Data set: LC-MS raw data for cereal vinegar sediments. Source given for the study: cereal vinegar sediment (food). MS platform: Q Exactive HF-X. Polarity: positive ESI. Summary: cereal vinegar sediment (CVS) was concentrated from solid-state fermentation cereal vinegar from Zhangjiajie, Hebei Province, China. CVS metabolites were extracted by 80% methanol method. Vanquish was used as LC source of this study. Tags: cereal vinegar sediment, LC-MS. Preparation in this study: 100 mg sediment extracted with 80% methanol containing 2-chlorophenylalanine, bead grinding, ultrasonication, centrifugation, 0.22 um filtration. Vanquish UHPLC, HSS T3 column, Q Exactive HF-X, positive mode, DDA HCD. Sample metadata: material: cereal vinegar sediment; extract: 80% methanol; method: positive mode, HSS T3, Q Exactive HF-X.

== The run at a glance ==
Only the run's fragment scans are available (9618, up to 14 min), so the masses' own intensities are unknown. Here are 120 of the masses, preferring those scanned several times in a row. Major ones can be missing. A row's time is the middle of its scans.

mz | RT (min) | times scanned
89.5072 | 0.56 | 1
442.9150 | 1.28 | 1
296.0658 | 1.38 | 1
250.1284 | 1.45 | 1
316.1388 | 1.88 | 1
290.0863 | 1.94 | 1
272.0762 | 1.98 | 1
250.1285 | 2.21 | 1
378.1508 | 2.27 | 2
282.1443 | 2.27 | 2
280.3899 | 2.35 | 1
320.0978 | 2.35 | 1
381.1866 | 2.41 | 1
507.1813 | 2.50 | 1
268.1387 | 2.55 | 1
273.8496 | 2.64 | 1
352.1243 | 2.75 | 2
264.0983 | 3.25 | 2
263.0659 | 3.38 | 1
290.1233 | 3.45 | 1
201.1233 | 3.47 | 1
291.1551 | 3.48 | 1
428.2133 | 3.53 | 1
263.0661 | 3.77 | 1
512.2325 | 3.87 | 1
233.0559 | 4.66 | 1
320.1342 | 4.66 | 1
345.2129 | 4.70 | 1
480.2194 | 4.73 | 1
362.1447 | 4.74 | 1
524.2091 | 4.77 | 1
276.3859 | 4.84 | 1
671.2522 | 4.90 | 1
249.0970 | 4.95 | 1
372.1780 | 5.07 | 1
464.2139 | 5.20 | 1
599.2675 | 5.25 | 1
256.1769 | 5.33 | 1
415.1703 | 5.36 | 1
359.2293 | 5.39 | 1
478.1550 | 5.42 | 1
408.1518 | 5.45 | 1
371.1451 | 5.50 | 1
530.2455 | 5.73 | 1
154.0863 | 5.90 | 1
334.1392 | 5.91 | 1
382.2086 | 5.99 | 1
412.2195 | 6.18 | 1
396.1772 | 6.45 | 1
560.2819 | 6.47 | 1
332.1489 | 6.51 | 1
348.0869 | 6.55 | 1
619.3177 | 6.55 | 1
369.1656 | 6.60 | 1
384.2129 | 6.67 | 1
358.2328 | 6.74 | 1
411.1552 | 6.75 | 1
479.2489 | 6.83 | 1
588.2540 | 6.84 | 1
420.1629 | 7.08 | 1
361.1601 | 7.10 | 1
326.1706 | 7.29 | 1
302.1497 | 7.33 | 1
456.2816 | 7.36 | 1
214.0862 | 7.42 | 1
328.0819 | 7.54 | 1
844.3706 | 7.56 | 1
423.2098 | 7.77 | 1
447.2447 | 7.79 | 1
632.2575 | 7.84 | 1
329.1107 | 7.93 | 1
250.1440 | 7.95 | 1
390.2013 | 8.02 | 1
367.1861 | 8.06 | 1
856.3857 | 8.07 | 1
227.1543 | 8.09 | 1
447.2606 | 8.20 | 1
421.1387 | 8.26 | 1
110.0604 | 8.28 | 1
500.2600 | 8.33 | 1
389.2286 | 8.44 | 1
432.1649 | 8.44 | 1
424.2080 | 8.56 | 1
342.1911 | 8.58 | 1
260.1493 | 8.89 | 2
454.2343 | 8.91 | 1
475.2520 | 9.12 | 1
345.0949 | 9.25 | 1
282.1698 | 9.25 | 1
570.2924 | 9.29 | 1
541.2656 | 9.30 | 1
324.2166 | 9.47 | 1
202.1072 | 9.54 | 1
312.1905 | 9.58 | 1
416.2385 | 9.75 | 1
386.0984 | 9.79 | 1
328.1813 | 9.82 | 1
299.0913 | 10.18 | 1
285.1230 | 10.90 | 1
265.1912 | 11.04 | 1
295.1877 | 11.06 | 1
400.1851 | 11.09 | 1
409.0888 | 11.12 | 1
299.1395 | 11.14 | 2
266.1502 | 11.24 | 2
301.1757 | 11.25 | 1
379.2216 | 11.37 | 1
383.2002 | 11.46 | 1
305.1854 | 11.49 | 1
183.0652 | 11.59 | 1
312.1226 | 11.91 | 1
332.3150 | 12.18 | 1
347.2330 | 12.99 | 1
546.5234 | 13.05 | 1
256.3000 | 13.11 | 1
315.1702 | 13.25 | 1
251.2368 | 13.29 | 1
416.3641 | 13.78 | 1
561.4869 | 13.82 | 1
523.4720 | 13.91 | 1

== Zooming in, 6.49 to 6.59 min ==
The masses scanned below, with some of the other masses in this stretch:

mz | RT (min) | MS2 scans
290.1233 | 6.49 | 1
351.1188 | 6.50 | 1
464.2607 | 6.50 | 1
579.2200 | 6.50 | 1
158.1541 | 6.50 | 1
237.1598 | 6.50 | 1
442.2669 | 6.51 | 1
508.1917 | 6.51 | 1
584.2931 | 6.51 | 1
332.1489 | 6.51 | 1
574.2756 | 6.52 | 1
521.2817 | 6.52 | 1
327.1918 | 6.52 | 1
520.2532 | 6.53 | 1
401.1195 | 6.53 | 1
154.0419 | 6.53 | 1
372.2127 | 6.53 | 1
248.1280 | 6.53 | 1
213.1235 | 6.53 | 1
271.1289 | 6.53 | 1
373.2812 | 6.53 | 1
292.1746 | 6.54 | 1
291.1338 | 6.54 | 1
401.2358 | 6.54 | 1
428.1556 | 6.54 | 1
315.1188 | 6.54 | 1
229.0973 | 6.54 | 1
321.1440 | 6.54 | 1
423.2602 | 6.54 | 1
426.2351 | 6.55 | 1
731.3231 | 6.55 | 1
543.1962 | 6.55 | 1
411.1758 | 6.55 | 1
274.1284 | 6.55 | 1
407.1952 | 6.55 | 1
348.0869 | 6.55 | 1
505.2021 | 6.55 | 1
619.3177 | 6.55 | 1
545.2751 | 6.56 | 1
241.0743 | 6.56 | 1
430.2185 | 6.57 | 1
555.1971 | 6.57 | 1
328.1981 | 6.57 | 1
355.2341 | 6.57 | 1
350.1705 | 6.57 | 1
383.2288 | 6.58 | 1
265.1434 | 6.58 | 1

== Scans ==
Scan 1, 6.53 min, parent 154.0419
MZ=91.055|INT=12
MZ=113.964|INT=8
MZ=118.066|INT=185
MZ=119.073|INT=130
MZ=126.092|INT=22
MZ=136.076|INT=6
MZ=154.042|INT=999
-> Composition C8H9ClN+; not identified further.
Chance of each structure for C8H8ClN [M+H]+: 5-chloro-2,3-dihydro-1H-indole, Clc1ccc2c(c1)CCN2 (12%) | 4-chloro-2,3-dihydro-1H-indole, Clc1cccc2c1CCN2 (8%) | 7-chloro-2,3-dihydro-1H-indole, Clc1cccc2c1NCC2 (7%) | 6-chloro-2,3-dihydro-1H-indole, Clc1ccc2c(c1)NCC2 (3%) | not listed (70%)
Assigned peaks: m/z 91.055 C7H7+ loss of CH2ClN | m/z 118.066 C8H8N+ loss of HCl | m/z 119.073 C8H9N+• | m/z 154.042 C8H9ClN+ (precursor)

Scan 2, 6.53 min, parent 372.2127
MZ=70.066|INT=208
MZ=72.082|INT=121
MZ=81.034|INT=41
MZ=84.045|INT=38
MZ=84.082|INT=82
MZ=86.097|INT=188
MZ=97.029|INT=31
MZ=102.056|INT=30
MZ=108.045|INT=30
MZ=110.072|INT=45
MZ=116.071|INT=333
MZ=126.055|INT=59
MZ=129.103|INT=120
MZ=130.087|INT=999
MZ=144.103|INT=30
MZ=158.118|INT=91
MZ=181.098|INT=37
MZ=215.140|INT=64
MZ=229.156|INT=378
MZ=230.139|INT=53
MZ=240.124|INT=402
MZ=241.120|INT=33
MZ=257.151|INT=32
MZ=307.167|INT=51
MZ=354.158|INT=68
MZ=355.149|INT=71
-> Likely formula C17H29N3O6 ([M+H]+, ion C17H30N3O6+).
Assigned peaks: m/z 70.066 C4H8N+ | m/z 72.082 C4H10N+ | m/z 81.034 C5H5O+ | m/z 84.082 C5H10N+ | m/z 86.097 C5H12N+ | m/z 110.072 C5H8N3+ | m/z 116.071 C5H10NO2+ | m/z 126.055 C6H8NO2+ | m/z 129.103 C6H13N2O+ | m/z 130.087 C6H12NO2+ | m/z 158.118 C8H16NO2+ | m/z 215.140 C10H19N2O3+ | m/z 229.156 C11H21N2O3+ | m/z 230.139 C11H20NO4+ | m/z 240.124 C12H18NO4+ | m/z 307.167 C16H23N2O4+

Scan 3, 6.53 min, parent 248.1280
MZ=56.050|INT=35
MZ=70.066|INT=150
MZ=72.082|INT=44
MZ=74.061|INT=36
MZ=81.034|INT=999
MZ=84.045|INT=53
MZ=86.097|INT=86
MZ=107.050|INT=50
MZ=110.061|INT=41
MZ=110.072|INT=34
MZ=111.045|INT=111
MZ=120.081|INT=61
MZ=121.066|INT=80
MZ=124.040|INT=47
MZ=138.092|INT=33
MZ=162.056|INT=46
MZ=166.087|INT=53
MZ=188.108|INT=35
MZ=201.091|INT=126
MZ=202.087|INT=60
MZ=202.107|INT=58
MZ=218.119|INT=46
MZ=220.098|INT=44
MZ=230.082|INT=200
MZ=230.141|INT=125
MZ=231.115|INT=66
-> Likely formula C14H17NO3 ([M+H]+, ion C14H18NO3+).
Assigned peaks: m/z 70.066 C4H8N+ | m/z 72.082 C4H10N+ | m/z 81.034 C5H5O+ | m/z 84.045 C4H6NO+ | m/z 86.097 C5H12N+ | m/z 107.050 C7H7O+ | m/z 110.061 C6H8NO+ | m/z 111.045 C6H7O2+ | m/z 120.081 C8H10N+ | m/z 121.066 C8H9O+ | m/z 124.040 C6H6NO2+ | m/z 162.056 C9H8NO2+ loss of C5H10O | m/z 166.087 C9H12NO2+ loss of C5H6O | m/z 201.091 C13H13O2+ loss of CH5NO | m/z 202.087 C12H12NO2+ loss of C2H6O | m/z 218.119 C13H16NO2+ loss of CH2O | m/z 220.098 C12H14NO3+ loss of C2H4

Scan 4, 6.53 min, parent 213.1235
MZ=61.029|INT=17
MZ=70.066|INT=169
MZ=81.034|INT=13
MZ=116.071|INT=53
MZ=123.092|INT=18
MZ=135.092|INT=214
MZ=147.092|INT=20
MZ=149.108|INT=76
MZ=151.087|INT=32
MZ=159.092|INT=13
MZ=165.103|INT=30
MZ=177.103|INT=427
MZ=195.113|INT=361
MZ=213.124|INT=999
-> Composition C10H17N2O3+; not identified further. Likely class: Diazines. Possibly formed in the source.
Assigned peaks: m/z 61.029 C2H5O2+ | m/z 70.066 C4H8N+ | m/z 116.071 C5H10NO2+ loss of C5H7NO | m/z 123.092 C7H11N2+ loss of C3H6O3 | m/z 135.092 C8H11N2+ loss of C2H6O3 | m/z 147.092 C9H11N2+ | m/z 149.108 C9H13N2+ loss of CH2O2 + H2O | m/z 151.087 C8H11N2O+ loss of C2H6O2 | m/z 165.103 C9H13N2O+ loss of CH4O2 | m/z 177.103 C10H13N2O+ loss of 2 H2O | m/z 195.113 C10H15N2O2+ loss of H2O | m/z 213.124 C10H17N2O3+ (precursor)

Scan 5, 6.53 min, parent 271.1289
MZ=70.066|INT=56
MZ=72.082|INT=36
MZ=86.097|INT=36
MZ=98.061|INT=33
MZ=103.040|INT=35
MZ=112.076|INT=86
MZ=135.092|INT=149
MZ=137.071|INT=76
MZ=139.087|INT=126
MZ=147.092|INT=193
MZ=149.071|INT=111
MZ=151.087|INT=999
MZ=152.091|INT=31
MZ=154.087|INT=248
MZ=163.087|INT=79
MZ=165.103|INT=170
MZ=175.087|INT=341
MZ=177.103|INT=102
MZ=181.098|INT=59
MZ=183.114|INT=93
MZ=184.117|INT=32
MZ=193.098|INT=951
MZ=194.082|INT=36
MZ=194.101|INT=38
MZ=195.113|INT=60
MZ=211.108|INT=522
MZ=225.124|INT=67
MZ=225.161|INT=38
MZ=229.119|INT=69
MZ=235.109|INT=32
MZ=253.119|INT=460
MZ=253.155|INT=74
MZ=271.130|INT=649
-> Likely formula C12H18N2O5 ([M+H]+, ion C12H19N2O5+).
Assigned peaks: m/z 70.066 C4H8N+ | m/z 112.076 C6H10NO+ | m/z 135.092 C8H11N2+ | m/z 137.071 C7H9N2O+ | m/z 139.087 C7H11N2O+ | m/z 147.092 C9H11N2+ | m/z 149.071 C8H9N2O+ | m/z 151.087 C8H11N2O+ | m/z 154.087 C8H12NO2+ | m/z 163.087 C9H11N2O+ | m/z 165.103 C9H13N2O+ | m/z 175.087 C10H11N2O+ | m/z 177.103 C10H13N2O+ loss of C2H6O4 | m/z 181.098 C9H13N2O2+ loss of C3H6O3 | m/z 183.114 C9H15N2O2+ loss of C3H4O3 | m/z 193.098 C10H13N2O2+ loss of C2H6O3 | m/z 195.113 C10H15N2O2+ loss of C2H4O3 | m/z 211.108 C10H15N2O3+ loss of C2H4O2 | m/z 225.124 C11H17N2O3+ loss of CH2O2 | m/z 229.119 C10H17N2O4+ loss of C2H2O | m/z 253.119 C12H17N2O4+ loss of H2O | m/z 271.130 C12H19N2O5+ (precursor)

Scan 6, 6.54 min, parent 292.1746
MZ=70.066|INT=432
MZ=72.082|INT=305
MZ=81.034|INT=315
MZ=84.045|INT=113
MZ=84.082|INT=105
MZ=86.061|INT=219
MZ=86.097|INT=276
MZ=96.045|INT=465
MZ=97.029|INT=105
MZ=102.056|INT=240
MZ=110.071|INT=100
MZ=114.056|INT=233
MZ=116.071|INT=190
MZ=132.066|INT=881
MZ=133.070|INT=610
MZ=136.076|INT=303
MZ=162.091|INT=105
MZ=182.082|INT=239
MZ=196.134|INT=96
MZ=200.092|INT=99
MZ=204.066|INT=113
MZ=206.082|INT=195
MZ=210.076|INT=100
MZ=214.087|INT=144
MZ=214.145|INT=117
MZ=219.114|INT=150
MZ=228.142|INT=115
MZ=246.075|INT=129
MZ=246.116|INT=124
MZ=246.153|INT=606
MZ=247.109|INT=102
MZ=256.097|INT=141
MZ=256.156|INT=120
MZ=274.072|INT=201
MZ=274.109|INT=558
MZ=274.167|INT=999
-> Tentative composition C13H26NO6+.
Assigned peaks: m/z 70.066 C4H8N+ | m/z 72.082 C4H10N+ | m/z 81.034 C5H5O+ | m/z 84.045 C4H6NO+ | m/z 84.082 C5H10N+ | m/z 86.061 C4H8NO+ | m/z 86.097 C5H12N+ | m/z 96.045 C5H6NO+ | m/z 97.029 C5H5O2+ | m/z 102.056 C4H8NO2+ | m/z 114.056 C5H8NO2+ | m/z 116.071 C5H10NO2+ | m/z 132.066 C5H10NO3+ | m/z 136.076 C8H10NO+ | m/z 196.134 C11H18NO2+ | m/z 214.145 C11H20NO3+ loss of C2H6O3 | m/z 256.156 C13H22NO4+ loss of 2 H2O | m/z 274.167 C13H24NO5+ loss of H2O

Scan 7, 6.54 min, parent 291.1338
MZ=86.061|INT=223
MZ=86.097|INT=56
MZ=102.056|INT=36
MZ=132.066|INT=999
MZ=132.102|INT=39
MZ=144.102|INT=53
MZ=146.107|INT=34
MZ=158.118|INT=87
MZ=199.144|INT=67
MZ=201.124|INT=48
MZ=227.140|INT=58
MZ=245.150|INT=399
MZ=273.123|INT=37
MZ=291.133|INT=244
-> Composition C15H19N2O4+; not identified further. A better scan would help confirm this.
Assigned peaks: m/z 86.061 C4H8NO+ | m/z 86.097 C5H12N+ | m/z 132.066 C5H10NO3+ | m/z 144.102 C7H14NO2+ | m/z 291.133 C15H19N2O4+ (precursor)

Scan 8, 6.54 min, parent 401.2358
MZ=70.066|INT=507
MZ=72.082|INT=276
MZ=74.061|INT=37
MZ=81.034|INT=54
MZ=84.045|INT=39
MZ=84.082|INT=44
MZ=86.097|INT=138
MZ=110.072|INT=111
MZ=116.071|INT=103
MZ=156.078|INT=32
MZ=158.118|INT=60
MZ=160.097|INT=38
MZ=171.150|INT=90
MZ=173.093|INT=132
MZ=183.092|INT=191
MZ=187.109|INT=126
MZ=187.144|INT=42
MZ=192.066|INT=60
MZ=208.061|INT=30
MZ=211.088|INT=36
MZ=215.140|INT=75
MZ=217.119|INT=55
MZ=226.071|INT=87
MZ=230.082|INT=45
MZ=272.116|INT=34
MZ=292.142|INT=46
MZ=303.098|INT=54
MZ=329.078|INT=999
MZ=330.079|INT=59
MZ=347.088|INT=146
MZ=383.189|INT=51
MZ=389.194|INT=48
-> Small ions: 173.093 C7H13N2O3+, 171.150 C9H19N2O+, 158.118 C8H16NO2+, 116.071 C5H10NO2+, 110.072 C5H8N3+, 86.097 C5H12N+, 81.034 C5H5O+, 72.082 C4H10N+, 70.066 C4H8N+. No confident formula. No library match.

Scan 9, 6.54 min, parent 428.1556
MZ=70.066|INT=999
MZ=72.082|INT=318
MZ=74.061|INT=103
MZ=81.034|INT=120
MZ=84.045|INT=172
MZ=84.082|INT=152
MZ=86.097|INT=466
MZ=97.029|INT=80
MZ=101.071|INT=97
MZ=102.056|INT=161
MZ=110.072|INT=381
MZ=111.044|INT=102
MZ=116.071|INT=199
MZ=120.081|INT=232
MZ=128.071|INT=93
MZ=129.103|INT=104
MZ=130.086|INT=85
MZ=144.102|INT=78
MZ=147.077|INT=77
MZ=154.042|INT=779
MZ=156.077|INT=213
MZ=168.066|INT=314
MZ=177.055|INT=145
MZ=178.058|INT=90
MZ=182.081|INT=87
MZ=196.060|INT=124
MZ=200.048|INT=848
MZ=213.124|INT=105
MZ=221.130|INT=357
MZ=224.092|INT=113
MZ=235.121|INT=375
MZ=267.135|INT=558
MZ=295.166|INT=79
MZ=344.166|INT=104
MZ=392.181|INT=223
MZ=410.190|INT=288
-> Losses from the precursor: HCl to 392.181. Small ions: 168.066 C8H10NO3+, 156.077 C6H10N3O2+, 147.077 C5H11N2O3+, 129.103 C6H13N2O+, 120.081 C8H10N+, 116.071 C5H10NO2+, 111.044 C6H7O2+, 110.072 C5H8N3+, 102.056 C4H8NO2+, 101.071 C4H9N2O+, 97.029 C5H5O2+, 86.097 C5H12N+, 84.082 C5H10N+, 84.045 C4H6NO+, 81.034 C5H5O+, 74.061 C3H8NO+, 72.082 C4H10N+, 70.066 C4H8N+. No confident formula. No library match.

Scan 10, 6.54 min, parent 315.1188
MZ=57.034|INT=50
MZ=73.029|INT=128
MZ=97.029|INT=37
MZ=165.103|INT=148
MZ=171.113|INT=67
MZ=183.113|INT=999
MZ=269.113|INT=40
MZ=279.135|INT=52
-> Likely formula C13H18N2O7 ([M+H]+, ion C13H19N2O7+).
Chance of each structure for C13H18N2O7 [M+H]+: 2-(4-ethoxy-2-nitroanilino)oxane-3,4,5-triol, CCOc1ccc(NC2OCC(O)C(O)C2O)c([N+](=O)[O-])c1 (28%) | not listed (72%)
Assigned peaks: m/z 57.034 C3H5O+ | m/z 73.029 C3H5O2+ | m/z 165.103 C9H13N2O+ | m/z 171.113 C8H15N2O2+ | m/z 183.113 C9H15N2O2+

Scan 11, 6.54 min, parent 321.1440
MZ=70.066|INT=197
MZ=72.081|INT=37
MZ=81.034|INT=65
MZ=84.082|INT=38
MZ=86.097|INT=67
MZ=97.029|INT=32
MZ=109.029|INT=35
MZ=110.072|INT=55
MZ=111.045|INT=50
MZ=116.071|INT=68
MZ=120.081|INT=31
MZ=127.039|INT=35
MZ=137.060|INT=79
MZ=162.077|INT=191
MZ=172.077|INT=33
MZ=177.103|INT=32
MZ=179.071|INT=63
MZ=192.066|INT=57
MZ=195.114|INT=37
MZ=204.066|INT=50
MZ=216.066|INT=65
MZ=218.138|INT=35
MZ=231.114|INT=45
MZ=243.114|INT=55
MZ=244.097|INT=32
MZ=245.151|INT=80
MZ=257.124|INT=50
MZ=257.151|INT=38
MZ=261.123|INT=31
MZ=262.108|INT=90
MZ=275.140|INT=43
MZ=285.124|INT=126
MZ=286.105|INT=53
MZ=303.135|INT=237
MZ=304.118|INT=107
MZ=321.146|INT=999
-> Tentative composition C16H21N2O5+.
Assigned peaks: m/z 70.066 C4H8N+ | m/z 72.081 C4H10N+ | m/z 81.034 C5H5O+ | m/z 84.082 C5H10N+ | m/z 86.097 C5H12N+ | m/z 97.029 C5H5O2+ | m/z 109.029 C6H5O2+ | m/z 111.045 C6H7O2+ | m/z 116.071 C5H10NO2+ | m/z 120.081 C8H10N+ | m/z 127.039 C6H7O3+ | m/z 137.060 C8H9O2+ | m/z 162.077 C6H12NO4+ | m/z 172.077 C11H10NO+ | m/z 177.103 C10H13N2O+ | m/z 179.071 C10H11O3+ | m/z 192.066 C10H10NO3+ | m/z 195.114 C10H15N2O2+ | m/z 204.066 C11H10NO3+ | m/z 216.066 C12H10NO3+ | m/z 231.114 C13H15N2O2+ loss of C3H6O3 | m/z 243.114 C14H15N2O2+ loss of C2H6O3 | m/z 244.097 C14H14NO3+ loss of C2H7NO2 | m/z 262.108 C14H16NO4+ loss of C2H5NO | m/z 275.140 C15H19N2O3+ loss of CH2O2 | m/z 285.124 C16H17N2O3+ loss of 2 H2O | m/z 303.135 C16H19N2O4+ loss of H2O | m/z 321.146 C16H21N2O5+ (precursor)

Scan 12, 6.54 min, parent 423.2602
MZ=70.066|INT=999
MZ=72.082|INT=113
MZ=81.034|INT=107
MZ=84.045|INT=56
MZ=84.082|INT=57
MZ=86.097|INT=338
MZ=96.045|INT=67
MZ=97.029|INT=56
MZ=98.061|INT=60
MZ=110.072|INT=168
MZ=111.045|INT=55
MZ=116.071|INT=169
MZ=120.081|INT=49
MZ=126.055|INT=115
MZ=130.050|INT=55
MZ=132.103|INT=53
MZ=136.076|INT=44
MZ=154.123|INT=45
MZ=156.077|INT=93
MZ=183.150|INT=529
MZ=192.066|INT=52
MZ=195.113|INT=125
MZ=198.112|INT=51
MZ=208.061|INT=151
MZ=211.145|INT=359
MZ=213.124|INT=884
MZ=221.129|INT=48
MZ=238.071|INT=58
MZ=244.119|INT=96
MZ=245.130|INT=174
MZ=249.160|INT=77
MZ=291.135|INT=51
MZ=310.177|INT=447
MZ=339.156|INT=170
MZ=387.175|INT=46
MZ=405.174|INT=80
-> Likely formula C21H34N4O5 ([M+H]+, ion C21H35N4O5+). Likely class: Polypeptides.
Assigned peaks: m/z 70.066 C4H8N+ | m/z 72.082 C4H10N+ | m/z 81.034 C5H5O+ | m/z 84.045 C4H6NO+ | m/z 84.082 C5H10N+ | m/z 86.097 C5H12N+ | m/z 96.045 C5H6NO+ | m/z 97.029 C5H5O2+ | m/z 98.061 C5H8NO+ | m/z 110.072 C5H8N3+ | m/z 111.045 C6H7O2+ | m/z 116.071 C5H10NO2+ | m/z 120.081 C8H10N+ | m/z 126.055 C6H8NO2+ | m/z 130.050 C5H8NO3+ | m/z 132.103 C6H14NO2+ | m/z 136.076 C8H10NO+ | m/z 154.123 C9H16NO+ | m/z 156.077 C6H10N3O2+ | m/z 183.150 C10H19N2O+ | m/z 192.066 C10H10NO3+ | m/z 195.113 C10H15N2O2+ | m/z 208.061 C10H10NO4+ | m/z 211.145 C11H19N2O2+ | m/z 213.124 C10H17N2O3+ | m/z 221.129 C12H17N2O2+ | m/z 238.071 C11H12NO5+ | m/z 244.119 C11H18NO5+ | m/z 245.130 C14H17N2O2+ | m/z 249.160 C14H21N2O2+ | m/z 291.135 C15H19N2O4+ | m/z 310.177 C15H24N3O4+

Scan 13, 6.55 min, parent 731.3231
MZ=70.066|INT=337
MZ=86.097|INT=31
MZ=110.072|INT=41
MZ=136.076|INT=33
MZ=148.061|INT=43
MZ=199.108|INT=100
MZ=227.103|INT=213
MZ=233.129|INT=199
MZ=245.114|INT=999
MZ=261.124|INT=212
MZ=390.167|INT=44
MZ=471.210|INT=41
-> Likely formula C34H46N6O12 ([M+H]+, ion C34H47N6O12+). Likely class: Polypeptides.
Assigned peaks: m/z 70.066 C4H8N+ | m/z 110.072 C5H8N3+ | m/z 148.061 C5H10NO4+ | m/z 199.108 C9H15N2O3+ | m/z 227.103 C10H15N2O4+ | m/z 233.129 C13H17N2O2+ | m/z 245.114 C10H17N2O5+ | m/z 261.124 C14H17N2O3+ | m/z 471.210 C20H31N4O9+

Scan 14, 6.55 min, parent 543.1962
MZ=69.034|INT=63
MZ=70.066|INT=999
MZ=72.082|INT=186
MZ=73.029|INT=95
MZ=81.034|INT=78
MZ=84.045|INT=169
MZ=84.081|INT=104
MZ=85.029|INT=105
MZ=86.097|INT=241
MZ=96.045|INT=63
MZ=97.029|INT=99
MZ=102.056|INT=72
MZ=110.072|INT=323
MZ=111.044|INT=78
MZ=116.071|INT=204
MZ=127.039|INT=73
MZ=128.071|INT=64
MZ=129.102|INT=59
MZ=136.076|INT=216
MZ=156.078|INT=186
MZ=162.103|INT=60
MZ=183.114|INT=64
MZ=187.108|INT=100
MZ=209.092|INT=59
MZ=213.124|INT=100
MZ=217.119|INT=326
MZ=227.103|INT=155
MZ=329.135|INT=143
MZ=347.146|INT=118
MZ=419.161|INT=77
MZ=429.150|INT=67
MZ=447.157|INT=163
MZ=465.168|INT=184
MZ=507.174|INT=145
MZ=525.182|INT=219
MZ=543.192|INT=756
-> Small ions: 162.103 C9H12N3+, 156.078 C6H10N3O2+, 136.076 C8H10NO+, 127.039 C6H7O3+, 116.071 C5H10NO2+, 110.072 C5H8N3+, 102.056 C4H8NO2+, 97.029 C5H5O2+, 96.045 C5H6NO+, 86.097 C5H12N+, 85.029 C4H5O2+, 84.081 C5H10N+, 84.045 C4H6NO+, 81.034 C5H5O+, 73.029 C3H5O2+, 72.082 C4H10N+, 70.066 C4H8N+, 69.034 C4H5O+. No confident formula. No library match.

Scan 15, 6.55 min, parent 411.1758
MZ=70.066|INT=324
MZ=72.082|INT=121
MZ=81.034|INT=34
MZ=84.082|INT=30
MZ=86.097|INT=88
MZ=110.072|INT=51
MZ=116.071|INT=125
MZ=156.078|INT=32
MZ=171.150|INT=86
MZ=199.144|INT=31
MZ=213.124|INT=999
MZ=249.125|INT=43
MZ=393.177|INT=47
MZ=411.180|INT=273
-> Tentative composition C19H27N2O8+. This ion alone may not settle the call.
Assigned peaks: m/z 70.066 C4H8N+ | m/z 72.082 C4H10N+ | m/z 86.097 C5H12N+ | m/z 116.071 C5H10NO2+ | m/z 171.150 C9H19N2O+ | m/z 213.124 C10H17N2O3+ | m/z 249.125 C13H17N2O3+ | m/z 411.180 C19H27N2O8+ (precursor)

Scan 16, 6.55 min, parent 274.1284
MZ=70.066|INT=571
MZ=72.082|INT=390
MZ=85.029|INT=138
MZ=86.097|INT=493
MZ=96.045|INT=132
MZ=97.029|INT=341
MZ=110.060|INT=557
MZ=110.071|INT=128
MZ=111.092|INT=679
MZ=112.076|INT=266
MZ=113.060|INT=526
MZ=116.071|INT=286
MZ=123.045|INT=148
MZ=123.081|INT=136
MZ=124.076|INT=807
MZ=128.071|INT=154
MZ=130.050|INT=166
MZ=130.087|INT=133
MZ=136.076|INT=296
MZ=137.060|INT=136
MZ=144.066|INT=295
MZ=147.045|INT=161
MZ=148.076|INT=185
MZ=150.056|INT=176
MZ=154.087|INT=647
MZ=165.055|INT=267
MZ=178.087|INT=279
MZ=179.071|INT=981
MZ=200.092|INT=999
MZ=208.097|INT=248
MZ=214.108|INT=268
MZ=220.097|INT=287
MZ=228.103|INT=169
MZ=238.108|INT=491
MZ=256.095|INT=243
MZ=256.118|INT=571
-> Composition C12H20NO6+; not identified further.
Assigned peaks: m/z 70.066 C4H8N+ | m/z 72.082 C4H10N+ | m/z 85.029 C4H5O2+ | m/z 86.097 C5H12N+ | m/z 96.045 C5H6NO+ | m/z 97.029 C5H5O2+ | m/z 110.060 C6H8NO+ | m/z 112.076 C6H10NO+ | m/z 113.060 C6H9O2+ | m/z 116.071 C5H10NO2+ | m/z 123.045 C7H7O2+ | m/z 123.081 C8H11O+ | m/z 124.076 C7H10NO+ | m/z 128.071 C6H10NO2+ | m/z 130.050 C5H8NO3+ | m/z 130.087 C6H12NO2+ | m/z 136.076 C8H10NO+ | m/z 137.060 C8H9O2+ | m/z 144.066 C6H10NO3+ | m/z 147.045 C9H7O2+ | m/z 148.076 C9H10NO+ | m/z 150.056 C8H8NO2+ | m/z 154.087 C8H12NO2+ | m/z 165.055 C9H9O3+ | m/z 178.087 C10H12NO2+ | m/z 179.071 C10H11O3+ | m/z 200.092 C9H14NO4+ loss of C3H6O2 | m/z 208.097 C11H14NO3+ | m/z 214.108 C10H16NO4+ loss of C2H4O2 | m/z 220.097 C12H14NO3+ loss of 3 H2O | m/z 238.108 C12H16NO4+ loss of 2 H2O | m/z 256.095 C12H16O6+• | m/z 256.118 C12H18NO5+ loss of H2O

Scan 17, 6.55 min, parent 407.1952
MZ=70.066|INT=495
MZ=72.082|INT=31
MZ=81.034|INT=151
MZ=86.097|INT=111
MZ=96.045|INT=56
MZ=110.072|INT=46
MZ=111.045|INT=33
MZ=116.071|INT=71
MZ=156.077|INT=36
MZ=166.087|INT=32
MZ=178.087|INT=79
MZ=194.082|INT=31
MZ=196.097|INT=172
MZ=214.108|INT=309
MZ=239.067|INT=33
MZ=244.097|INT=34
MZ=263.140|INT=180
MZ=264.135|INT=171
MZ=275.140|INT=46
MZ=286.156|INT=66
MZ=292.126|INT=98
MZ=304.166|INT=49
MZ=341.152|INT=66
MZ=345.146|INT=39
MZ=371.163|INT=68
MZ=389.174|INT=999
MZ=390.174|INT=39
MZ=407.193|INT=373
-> Small ions: 116.071 C5H10NO2+, 96.045 C5H6NO+, 86.097 C5H12N+, 81.034 C5H5O+, 70.066 C4H8N+. No confident formula. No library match.

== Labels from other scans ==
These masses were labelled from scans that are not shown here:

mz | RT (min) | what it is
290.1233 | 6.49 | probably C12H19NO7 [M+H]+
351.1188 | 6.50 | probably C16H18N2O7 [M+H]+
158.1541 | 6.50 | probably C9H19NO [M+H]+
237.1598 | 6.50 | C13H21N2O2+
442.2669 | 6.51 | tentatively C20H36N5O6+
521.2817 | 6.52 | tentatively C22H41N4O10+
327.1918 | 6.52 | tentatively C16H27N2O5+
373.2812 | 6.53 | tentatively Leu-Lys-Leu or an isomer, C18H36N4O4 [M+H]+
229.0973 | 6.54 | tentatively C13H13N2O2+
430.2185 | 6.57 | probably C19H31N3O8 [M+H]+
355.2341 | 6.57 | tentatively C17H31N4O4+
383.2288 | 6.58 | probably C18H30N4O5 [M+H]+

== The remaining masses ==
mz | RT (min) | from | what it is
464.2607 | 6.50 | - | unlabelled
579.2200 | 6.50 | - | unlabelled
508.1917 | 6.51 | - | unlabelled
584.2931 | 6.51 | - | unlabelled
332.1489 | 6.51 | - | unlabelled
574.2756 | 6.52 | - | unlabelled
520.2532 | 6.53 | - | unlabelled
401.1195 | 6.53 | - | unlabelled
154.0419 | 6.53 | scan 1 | C8H9ClN+
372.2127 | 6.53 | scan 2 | probably C17H29N3O6 [M+H]+
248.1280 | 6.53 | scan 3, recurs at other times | probably C14H17NO3 [M+H]+ (perhaps background, or a peak's tail)
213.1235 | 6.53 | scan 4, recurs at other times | C10H17N2O3+ (perhaps background, or a peak's tail)
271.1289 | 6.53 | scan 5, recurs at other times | probably C12H18N2O5 [M+H]+ (perhaps background, or a peak's tail)
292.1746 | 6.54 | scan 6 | tentatively C13H26NO6+
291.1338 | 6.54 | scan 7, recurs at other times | probably C15H19N2O4+ (perhaps background, or a peak's tail)
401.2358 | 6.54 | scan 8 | unlabelled
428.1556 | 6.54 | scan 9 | unlabelled
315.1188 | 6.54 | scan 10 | probably C13H18N2O7 [M+H]+
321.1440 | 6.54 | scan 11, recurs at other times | tentatively C16H21N2O5+ (perhaps background, or a peak's tail)
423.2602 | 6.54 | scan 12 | probably C21H34N4O5 [M+H]+
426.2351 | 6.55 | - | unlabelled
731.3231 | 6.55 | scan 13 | probably C34H46N6O12 [M+H]+
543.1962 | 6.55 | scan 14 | unlabelled
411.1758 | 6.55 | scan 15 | tentatively C19H27N2O8+
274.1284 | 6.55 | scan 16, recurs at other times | C12H20NO6+ (perhaps background, or a peak's tail)
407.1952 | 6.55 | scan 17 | unlabelled
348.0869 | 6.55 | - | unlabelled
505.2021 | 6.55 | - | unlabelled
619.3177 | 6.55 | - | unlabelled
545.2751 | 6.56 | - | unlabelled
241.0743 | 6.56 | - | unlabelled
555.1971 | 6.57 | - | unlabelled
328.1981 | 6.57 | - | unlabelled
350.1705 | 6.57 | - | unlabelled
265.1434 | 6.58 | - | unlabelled